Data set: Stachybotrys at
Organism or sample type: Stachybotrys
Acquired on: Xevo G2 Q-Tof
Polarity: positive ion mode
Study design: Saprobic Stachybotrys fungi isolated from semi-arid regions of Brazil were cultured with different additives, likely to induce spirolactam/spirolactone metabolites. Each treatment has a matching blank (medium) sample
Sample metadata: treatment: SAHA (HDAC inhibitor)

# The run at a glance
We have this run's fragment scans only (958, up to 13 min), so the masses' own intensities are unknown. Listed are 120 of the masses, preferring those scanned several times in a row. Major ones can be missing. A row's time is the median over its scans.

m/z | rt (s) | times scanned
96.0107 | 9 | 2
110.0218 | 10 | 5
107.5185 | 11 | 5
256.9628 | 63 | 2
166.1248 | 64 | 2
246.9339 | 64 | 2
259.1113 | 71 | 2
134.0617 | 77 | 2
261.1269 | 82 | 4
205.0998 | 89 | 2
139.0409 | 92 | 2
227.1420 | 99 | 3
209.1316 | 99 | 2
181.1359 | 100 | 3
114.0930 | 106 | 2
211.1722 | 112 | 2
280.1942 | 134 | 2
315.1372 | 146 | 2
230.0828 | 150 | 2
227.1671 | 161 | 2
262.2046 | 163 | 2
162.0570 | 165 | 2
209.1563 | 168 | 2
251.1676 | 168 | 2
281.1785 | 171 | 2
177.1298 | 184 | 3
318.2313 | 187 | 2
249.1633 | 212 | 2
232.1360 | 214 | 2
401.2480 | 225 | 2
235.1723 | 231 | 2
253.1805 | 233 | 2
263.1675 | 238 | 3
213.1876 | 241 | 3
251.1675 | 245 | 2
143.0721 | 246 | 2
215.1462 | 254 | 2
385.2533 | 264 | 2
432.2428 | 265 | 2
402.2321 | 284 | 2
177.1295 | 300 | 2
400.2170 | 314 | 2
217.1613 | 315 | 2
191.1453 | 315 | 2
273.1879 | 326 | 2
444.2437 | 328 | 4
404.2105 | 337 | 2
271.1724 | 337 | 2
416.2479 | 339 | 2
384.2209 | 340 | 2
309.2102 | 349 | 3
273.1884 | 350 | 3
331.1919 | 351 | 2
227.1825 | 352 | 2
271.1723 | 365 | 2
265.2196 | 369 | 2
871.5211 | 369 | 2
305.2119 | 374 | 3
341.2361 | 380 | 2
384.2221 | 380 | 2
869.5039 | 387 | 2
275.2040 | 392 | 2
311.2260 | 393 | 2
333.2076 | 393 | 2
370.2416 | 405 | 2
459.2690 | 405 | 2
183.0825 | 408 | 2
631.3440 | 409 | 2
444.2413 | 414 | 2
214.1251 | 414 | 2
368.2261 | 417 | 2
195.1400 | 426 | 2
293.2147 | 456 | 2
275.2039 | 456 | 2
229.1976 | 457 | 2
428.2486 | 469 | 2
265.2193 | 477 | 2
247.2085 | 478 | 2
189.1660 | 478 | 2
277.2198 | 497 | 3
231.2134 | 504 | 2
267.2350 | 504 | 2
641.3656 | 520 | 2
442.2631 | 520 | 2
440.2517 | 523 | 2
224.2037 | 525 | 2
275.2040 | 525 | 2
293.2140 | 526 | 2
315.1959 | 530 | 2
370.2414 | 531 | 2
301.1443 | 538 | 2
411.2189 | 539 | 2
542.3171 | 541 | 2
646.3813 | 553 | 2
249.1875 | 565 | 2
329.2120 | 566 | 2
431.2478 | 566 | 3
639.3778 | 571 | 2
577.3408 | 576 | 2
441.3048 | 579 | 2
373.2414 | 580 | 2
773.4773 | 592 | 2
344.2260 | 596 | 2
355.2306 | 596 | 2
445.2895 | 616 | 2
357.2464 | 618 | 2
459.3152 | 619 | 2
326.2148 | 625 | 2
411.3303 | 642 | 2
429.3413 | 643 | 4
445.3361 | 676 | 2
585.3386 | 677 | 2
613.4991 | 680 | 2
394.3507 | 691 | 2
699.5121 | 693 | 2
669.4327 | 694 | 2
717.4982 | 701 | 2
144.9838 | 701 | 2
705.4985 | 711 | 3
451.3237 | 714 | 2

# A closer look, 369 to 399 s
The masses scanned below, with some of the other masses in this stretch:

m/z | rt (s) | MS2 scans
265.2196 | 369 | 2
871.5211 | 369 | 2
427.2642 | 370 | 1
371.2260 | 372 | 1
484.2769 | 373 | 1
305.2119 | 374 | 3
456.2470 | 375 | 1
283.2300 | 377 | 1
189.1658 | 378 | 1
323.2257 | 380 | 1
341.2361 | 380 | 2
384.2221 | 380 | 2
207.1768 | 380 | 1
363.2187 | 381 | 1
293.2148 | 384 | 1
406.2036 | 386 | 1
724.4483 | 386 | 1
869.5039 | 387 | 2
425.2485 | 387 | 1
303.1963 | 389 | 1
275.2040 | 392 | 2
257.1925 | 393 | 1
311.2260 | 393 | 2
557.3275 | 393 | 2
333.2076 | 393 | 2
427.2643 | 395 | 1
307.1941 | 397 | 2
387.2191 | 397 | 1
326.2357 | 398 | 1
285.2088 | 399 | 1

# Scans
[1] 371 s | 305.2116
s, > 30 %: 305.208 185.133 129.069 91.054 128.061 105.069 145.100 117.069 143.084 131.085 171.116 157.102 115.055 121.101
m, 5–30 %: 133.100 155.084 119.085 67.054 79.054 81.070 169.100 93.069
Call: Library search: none. No confident formula. Low-mass fragments fit 171.116 C13H15+, 157.102 C12H13+, 131.085 C10H11+, 129.069 C10H9+, 119.085 C9H11+, 117.069 C9H9+, 93.069 C7H9+, 91.054 C7H7+, 81.070 C6H9+, 79.054 C6H7+, 67.054 C5H7+. Possible markers: 91.054 (benzyl or tropylium).

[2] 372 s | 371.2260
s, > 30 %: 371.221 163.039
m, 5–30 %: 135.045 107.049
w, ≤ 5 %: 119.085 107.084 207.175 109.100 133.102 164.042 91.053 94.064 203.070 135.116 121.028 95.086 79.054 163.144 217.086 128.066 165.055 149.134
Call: The ion is C23H31O4+. Confidence 0.99.
Peaks: 371.221 = C23H31O4+ precursor; 163.039 = C9H7O3+; 135.045 = C8H7O2+; 119.085 = C9H11+; 109.100 = C8H13+; 107.084 = C8H11+; 107.049 = C7H7O+

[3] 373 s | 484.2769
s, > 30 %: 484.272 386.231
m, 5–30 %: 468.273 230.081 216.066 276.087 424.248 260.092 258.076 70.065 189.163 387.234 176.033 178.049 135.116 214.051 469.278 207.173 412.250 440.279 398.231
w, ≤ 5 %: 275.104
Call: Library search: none. Formula candidates: C28H38NO6+ 0.09. Low-mass fragments fit 135.116 C10H15+, 70.065 C4H8N+. Possible markers: 70.065 (proline immonium).

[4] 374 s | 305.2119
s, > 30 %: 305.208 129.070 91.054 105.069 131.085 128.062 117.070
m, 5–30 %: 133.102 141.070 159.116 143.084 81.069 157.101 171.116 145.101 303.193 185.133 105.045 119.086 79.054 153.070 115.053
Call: Tentative composition C17H30NaO3+. Another ion of the same compound would help confirm this. Confidence 0.87.
Peaks: 305.208 = C17H30NaO3+ precursor; 185.133 = C14H17+; 159.116 = C12H15+; 157.101 = C12H13+; 145.101 = C11H13+; 143.084 = C11H11+; 131.085 = C10H11+; 129.070 = C10H9+; 119.086 = C9H11+; 117.070 = C9H9+; 115.053 = C9H7+; 105.069 = C8H9+; 91.054 = C7H7+; 81.069 = C6H9+; 79.054 = C6H7+

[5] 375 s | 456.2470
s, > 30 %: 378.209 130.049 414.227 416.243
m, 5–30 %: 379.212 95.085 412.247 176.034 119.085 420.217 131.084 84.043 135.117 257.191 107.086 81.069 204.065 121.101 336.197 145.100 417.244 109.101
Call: Tentative composition C23H38NO6S+. Confidence 0.63.
Peaks: 420.217 = C23H34NO4S+ loss of 2 H2O; 414.227 = C21H36NO5S+ loss of C2H2O; 378.209 = C21H32NO3S+ loss of C2H6O3; 257.191 = C18H25O+; 204.065 = C11H10NO3+; 176.034 = C9H6NO3+; 145.100 = C11H13+; 135.117 = C10H15+; 131.084 = C10H11+; 130.049 = C5H8NO3+; 119.085 = C9H11+; 109.101 = C8H13+; 107.086 = C8H11+; 95.085 = C7H11+; 84.043 = C4H6NO+; 81.069 = C6H9+

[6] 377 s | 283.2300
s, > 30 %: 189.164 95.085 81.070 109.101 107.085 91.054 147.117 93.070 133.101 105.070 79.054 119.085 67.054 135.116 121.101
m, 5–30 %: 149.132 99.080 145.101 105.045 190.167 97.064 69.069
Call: The ion is C17H31O3+. Confidence 0.99.
Peaks: 189.164 = C14H21+; 149.132 = C11H17+; 147.117 = C11H15+; 145.101 = C11H13+; 135.116 = C10H15+; 119.085 = C9H11+; 109.101 = C8H13+; 107.085 = C8H11+; 105.070 = C8H9+; 99.080 = C6H11O+; 97.064 = C6H9O+; 95.085 = C7H11+; 93.070 = C7H9+; 91.054 = C7H7+; 81.070 = C6H9+; 79.054 = C6H7+; 69.069 = C5H9+; 67.054 = C5H7+

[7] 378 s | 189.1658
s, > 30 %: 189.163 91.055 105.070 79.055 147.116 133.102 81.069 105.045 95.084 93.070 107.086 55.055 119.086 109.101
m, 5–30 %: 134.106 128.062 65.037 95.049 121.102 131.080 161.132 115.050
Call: The ion is C14H21+. Confidence 1.00.
Peaks: 189.163 = C14H21+ precursor; 161.132 = C12H17+ loss of C2H4; 147.116 = C11H15+ loss of C3H6; 119.086 = C9H11+ loss of C5H10; 109.101 = C8H13+ loss of C6H8; 107.086 = C8H11+ loss of C6H10; 105.070 = C8H9+ loss of C6H12; 93.070 = C7H9+ loss of C7H12; 91.055 = C7H7+ loss of C7H14; 81.069 = C6H9+; 79.055 = C6H7+; 55.055 = C4H7+

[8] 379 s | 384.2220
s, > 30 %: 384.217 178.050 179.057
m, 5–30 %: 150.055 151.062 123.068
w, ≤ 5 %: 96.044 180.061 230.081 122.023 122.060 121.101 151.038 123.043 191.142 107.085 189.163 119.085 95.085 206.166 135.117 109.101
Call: [M+H]+ of C23H29NO4; a weak lead is Chartarlactam E, CC1CCC2C(C)(C)C(=O)CCC2(C)C12Cc1c(O)cc3c(c1O2)CNC3=O or something close to it. Confidence 0.51. Class: Isoindoles and derivatives.
Possible structures for C23H29NO4 [M+H]+ (probability): Chartarlactam E, CC1CCC2C(C)(C)C(=O)CCC2(C)C12Cc1c(O)cc3c(c1O2)CNC3=O (14%); CC1CCC2C(C)(C)C(=O)CCC23Oc2c(cc(O)c4c2CNC4=O)CC13C (8%); CC1CCC2C(C)(C)C3OC3CC23Oc2c(c(O)cc4c2CNC4=O)CC13C (6%); something else (72%)
Peaks: 384.217 = C23H30NO4+ precursor; 230.081 = C13H12NO3+; 179.057 = C9H9NO3+•; 178.050 = C9H8NO3+; 151.062 = C8H9NO2+•; 150.055 = C8H8NO2+; 123.068 = C7H9NO+•; 122.023 = C6H4NO2+; 96.044 = C5H6NO+

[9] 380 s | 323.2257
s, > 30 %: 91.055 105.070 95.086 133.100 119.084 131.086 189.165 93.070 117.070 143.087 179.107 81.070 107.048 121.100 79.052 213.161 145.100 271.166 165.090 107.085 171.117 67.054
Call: Tentative composition C19H31O4+. Another ion of the same compound would help confirm this. Confidence 0.77.
Peaks: 179.107 = C11H15O2+; 171.117 = C13H15+; 165.090 = C10H13O2+; 145.100 = C11H13+; 131.086 = C10H11+; 117.070 = C9H9+; 107.085 = C8H11+; 107.048 = C7H7O+; 105.070 = C8H9+; 95.086 = C7H11+; 93.070 = C7H9+; 91.055 = C7H7+; 81.070 = C6H9+; 67.054 = C5H7+

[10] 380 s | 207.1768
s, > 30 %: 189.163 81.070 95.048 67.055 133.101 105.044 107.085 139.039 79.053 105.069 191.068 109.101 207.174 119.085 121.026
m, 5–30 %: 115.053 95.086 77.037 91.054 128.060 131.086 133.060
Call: The ion is C14H23O+.

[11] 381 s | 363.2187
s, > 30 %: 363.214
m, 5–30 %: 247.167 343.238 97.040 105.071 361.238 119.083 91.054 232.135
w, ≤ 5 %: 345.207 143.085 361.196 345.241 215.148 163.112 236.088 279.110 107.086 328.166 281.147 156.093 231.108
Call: Tentative composition C21H31O5+.

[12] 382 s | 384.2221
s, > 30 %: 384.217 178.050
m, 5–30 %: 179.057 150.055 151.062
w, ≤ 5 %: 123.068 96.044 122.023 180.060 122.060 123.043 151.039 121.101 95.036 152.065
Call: [M+H]+ of C23H29NO4; a weak lead is Chartarlactam E, CC1CCC2C(C)(C)C(=O)CCC2(C)C12Cc1c(O)cc3c(c1O2)CNC3=O or something close to it. Confidence 0.51.
Possible structures for C23H29NO4 [M+H]+ (probability): Chartarlactam E, CC1CCC2C(C)(C)C(=O)CCC2(C)C12Cc1c(O)cc3c(c1O2)CNC3=O (14%); CC1CCC2C(C)(C)C(=O)CCC23Oc2c(cc(O)c4c2CNC4=O)CC13C (8%); CC1CCC2C(C)(C)C3OC3CC23Oc2c(c(O)cc4c2CNC4=O)CC13C (6%); something else (72%)
Peaks: 384.217 = C23H30NO4+ precursor; 179.057 = C9H9NO3+•; 178.050 = C9H8NO3+; 151.062 = C8H9NO2+•; 150.055 = C8H8NO2+; 123.068 = C7H9NO+•; 122.060 = C7H8NO+; 122.023 = C6H4NO2+; 96.044 = C5H6NO+

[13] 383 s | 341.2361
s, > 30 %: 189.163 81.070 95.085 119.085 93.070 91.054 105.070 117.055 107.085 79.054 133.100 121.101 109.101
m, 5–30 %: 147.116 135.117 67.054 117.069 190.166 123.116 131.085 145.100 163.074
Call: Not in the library, but it fragments like Oxandrolone (CC12COC(=O)CC1CCC1C2CCC2(C)C1CCC2(C)O) offset by +34.0055 = +H2O2. 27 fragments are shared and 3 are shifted. Ion C19H33O5+, neutral C19H32O5. The link is tentative.
Peaks: 189.163 = C14H21+; 147.116 = C11H15+; 145.100 = C11H13+; 135.117 = C10H15+; 131.085 = C10H11+; 123.116 = C9H15+; 119.085 = C9H11+; 117.069 = C9H9+; 109.101 = C8H13+; 107.085 = C8H11+; 105.070 = C8H9+; 95.085 = C7H11+; 93.070 = C7H9+; 91.054 = C7H7+; 81.070 = C6H9+; 79.054 = C6H7+; 67.054 = C5H7+

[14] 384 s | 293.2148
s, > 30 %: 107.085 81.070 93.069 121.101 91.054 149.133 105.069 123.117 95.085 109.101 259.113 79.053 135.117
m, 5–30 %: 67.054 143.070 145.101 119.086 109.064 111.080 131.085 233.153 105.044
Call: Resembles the [M+H-H2O]+ spectrum of FA 18:3;O (m/z 277.2162); the precursor differs by +O. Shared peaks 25, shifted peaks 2. That gives C18H29O3+. The formula is firmer than the structure.
Peaks: 149.133 = C11H17+; 145.101 = C11H13+; 135.117 = C10H15+; 131.085 = C10H11+; 123.117 = C9H15+; 119.086 = C9H11+; 111.080 = C7H11O+; 109.101 = C8H13+; 109.064 = C7H9O+; 107.085 = C8H11+; 105.069 = C8H9+; 95.085 = C7H11+; 93.069 = C7H9+; 91.054 = C7H7+; 81.070 = C6H9+; 79.053 = C6H7+; 67.054 = C5H7+

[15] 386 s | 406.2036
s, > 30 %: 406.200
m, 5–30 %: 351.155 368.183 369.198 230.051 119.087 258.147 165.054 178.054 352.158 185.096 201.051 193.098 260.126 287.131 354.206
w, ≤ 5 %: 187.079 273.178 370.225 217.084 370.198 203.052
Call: Tentative composition C23H29NNaO4+. Another ion of the same compound would help confirm this. Confidence 0.59.
Peaks: 406.200 = C23H29NNaO4+ precursor; 354.206 = C22H28NO3+ loss of CHNaO; 351.155 = C20H24NaO4+ loss of C3H5N; 287.131 = C20H17NO+•; 217.084 = C11H14NaO3+; 201.051 = C10H10NaO3+; 185.096 = C13H13O+; 165.054 = C9H9O3+

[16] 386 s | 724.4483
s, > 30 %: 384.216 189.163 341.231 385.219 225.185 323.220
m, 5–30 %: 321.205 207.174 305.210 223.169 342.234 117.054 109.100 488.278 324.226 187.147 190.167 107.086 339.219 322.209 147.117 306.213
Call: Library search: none. No confident formula. Low-mass fragments fit 147.117 C11H15+, 117.054 C5H9O3+, 109.100 C8H13+, 107.086 C8H11+.

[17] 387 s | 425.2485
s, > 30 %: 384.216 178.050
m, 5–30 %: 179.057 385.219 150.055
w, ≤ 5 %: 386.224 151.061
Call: Tentative composition C25H33N2O4+. Another ion of the same compound would help confirm this. Confidence 0.52.
Peaks: 384.216 = C23H30NO4+ loss of C2H3N; 179.057 = C9H9NO3+•; 178.050 = C9H8NO3+; 150.055 = C8H8NO2+

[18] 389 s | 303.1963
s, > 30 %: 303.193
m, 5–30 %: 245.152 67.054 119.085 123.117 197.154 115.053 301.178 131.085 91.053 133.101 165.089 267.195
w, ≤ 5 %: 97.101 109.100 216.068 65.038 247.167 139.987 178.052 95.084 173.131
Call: Tentative composition C17H28NaO3+. Another ion of the same compound would help confirm this.

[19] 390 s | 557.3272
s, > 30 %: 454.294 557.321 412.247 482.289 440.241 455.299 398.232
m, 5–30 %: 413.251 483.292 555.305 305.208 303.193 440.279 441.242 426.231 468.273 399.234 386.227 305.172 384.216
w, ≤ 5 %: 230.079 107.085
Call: Likely formula C31H44N2O7 ([M+H]+, ion C31H45N2O7+). Confidence 0.96.
Peaks: 557.321 = C31H45N2O7+ precursor; 482.289 = C29H40NO5+ loss of C2H5NO2; 468.273 = C28H38NO5+ loss of C3H7NO2; 454.294 = C28H40NO4+; 440.279 = C27H38NO4+; 440.241 = C26H34NO5+; 412.247 = C25H34NO4+; 398.232 = C24H32NO4+; 384.216 = C23H30NO4+; 305.208 = C14H29N2O5+; 303.193 = C14H27N2O5+; 230.079 = C13H12NO3+; 107.085 = C8H11+

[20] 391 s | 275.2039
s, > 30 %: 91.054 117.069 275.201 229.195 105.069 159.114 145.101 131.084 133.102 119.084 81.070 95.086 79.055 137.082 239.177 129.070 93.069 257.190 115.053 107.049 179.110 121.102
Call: The ion is C18H27O2+. Confidence 1.00.
Peaks: 275.201 = C18H27O2+ precursor; 257.190 = C18H25O+ loss of H2O; 239.177 = C18H23+ loss of 2 H2O; 229.195 = C17H25+ loss of CH2O2; 145.101 = C11H13+; 129.070 = C10H9+; 119.084 = C9H11+; 117.069 = C9H9+; 115.053 = C9H7+; 107.049 = C7H7O+; 105.069 = C8H9+; 95.086 = C7H11+; 93.069 = C7H9+; 91.054 = C7H7+; 81.070 = C6H9+; 79.055 = C6H7+

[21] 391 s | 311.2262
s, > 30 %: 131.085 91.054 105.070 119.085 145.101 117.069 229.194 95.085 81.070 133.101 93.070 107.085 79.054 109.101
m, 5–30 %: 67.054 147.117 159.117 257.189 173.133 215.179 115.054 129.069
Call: Tentative composition C19H27N4+. Confidence 0.63.
Peaks: 257.189 = C16H23N3+•; 229.194 = C17H25+ loss of C2H2N4; 215.179 = C16H23+ loss of C3H4N4; 173.133 = C13H17+; 159.117 = C12H15+; 147.117 = C11H15+; 145.101 = C11H13+; 131.085 = C10H11+; 129.069 = C10H9+; 119.085 = C9H11+; 117.069 = C9H9+; 115.054 = C9H7+; 109.101 = C8H13+; 107.085 = C8H11+; 105.070 = C8H9+; 95.085 = C7H11+; 93.070 = C7H9+; 91.054 = C7H7+; 81.070 = C6H9+; 79.054 = C6H7+; 67.054 = C5H7+

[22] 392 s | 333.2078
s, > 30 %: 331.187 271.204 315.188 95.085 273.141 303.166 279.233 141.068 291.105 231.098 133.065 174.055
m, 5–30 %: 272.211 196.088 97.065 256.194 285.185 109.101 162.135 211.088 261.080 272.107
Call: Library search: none. No confident formula. Low-mass fragments fit 109.101 C8H13+, 97.065 C6H9O+, 95.085 C7H11+.

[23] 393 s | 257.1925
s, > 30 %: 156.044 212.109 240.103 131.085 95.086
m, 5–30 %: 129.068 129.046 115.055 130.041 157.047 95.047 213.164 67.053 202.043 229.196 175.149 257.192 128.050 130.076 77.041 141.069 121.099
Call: Tentative composition C18H25O+. Some main peaks are unassigned, so the spectrum may be mixed.

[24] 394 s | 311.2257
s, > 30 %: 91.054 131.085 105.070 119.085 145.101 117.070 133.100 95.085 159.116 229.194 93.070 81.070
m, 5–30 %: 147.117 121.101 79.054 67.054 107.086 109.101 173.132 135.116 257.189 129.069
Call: Tentative composition C19H27N4+. Confidence 0.63.
Peaks: 257.189 = C16H23N3+•; 229.194 = C17H25+ loss of C2H2N4; 173.132 = C13H17+; 159.116 = C12H15+; 147.117 = C11H15+; 145.101 = C11H13+; 135.116 = C10H15+; 131.085 = C10H11+; 129.069 = C10H9+; 119.085 = C9H11+; 117.070 = C9H9+; 109.101 = C8H13+; 107.086 = C8H11+; 105.070 = C8H9+; 95.085 = C7H11+; 93.070 = C7H9+; 91.054 = C7H7+; 81.070 = C6H9+; 79.054 = C6H7+; 67.054 = C5H7+

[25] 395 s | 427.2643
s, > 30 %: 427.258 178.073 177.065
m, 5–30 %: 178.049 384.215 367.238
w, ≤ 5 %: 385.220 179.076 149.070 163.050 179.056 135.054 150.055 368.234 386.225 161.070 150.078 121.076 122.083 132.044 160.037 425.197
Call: Likely formula C25H34N2O4 ([M+H]+, ion C25H35N2O4+). Confidence 0.98.
Possible structures for C25H34N2O4 [M+H]+ (probability): CC(=O)OC1CCC23Oc4c(c(O)cc5c4CNC5=N)CC2(C)C(C)CCC3C1(C)C (18%); something else (82%)
Peaks: 427.258 = C25H35N2O4+ precursor; 384.215 = C23H30NO4+ loss of C2H5N; 367.238 = C23H31N2O2+ loss of C2H4O2; 178.073 = C9H10N2O2+•; 178.049 = C9H8NO3+; 177.065 = C9H9N2O2+; 163.050 = C8H7N2O2+; 150.055 = C8H8NO2+; 149.070 = C8H9N2O+; 135.054 = C7H7N2O+

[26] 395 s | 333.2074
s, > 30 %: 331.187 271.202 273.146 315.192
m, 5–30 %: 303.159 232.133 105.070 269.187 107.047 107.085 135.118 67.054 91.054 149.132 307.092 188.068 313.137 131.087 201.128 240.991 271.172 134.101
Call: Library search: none. No confident formula. Mass differences fit H2O to 315.192, CH2O2 + H2O to 269.187. Low-mass fragments fit 149.132 C11H17+, 107.085 C8H11+, 105.070 C8H9+, 91.054 C7H7+, 67.054 C5H7+.

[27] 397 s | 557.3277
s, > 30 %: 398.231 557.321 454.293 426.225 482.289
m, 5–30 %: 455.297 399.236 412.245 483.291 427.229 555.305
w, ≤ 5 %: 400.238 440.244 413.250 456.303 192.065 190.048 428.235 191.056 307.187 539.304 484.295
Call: Likely formula C31H44N2O7 ([M+H]+, ion C31H45N2O7+). Confidence 0.98.
Peaks: 557.321 = C31H45N2O7+ precursor; 482.289 = C29H40NO5+ loss of C2H5NO2; 454.293 = C28H40NO4+; 440.244 = C26H34NO5+; 426.225 = C25H32NO5+; 398.231 = C24H32NO4+

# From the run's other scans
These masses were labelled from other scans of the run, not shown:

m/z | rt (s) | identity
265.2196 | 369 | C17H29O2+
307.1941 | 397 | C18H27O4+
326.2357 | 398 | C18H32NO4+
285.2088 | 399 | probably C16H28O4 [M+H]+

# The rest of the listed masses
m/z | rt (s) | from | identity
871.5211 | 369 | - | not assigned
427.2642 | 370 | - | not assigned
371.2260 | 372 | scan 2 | C23H31O4+
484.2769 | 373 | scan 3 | not assigned
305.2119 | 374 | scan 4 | tentatively C17H30NaO3+
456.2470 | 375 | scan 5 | tentatively C23H38NO6S+
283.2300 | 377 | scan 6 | C17H31O3+
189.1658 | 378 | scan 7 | C14H21+
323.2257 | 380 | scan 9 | tentatively C19H31O4+
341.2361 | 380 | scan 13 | C19H33O5+
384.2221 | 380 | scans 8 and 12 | tentatively Chartarlactam E or an isomer, C23H29NO4 [M+H]+
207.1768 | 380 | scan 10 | probably C14H23O+
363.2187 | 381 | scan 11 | tentatively C21H31O5+
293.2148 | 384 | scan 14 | C18H29O3+
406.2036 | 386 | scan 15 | tentatively C23H29NNaO4+
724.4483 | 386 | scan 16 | not assigned
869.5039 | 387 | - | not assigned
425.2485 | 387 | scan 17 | tentatively C25H33N2O4+
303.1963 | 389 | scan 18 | tentatively C17H28NaO3+
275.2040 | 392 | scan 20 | C18H27O2+
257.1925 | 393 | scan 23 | tentatively C18H25O+ (the spectrum may be mixed)
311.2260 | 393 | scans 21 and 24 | tentatively C19H27N4+
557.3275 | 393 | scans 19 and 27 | probably C31H44N2O7 [M+H]+
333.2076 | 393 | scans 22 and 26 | not assigned
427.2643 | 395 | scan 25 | probably C25H34N2O4 [M+H]+
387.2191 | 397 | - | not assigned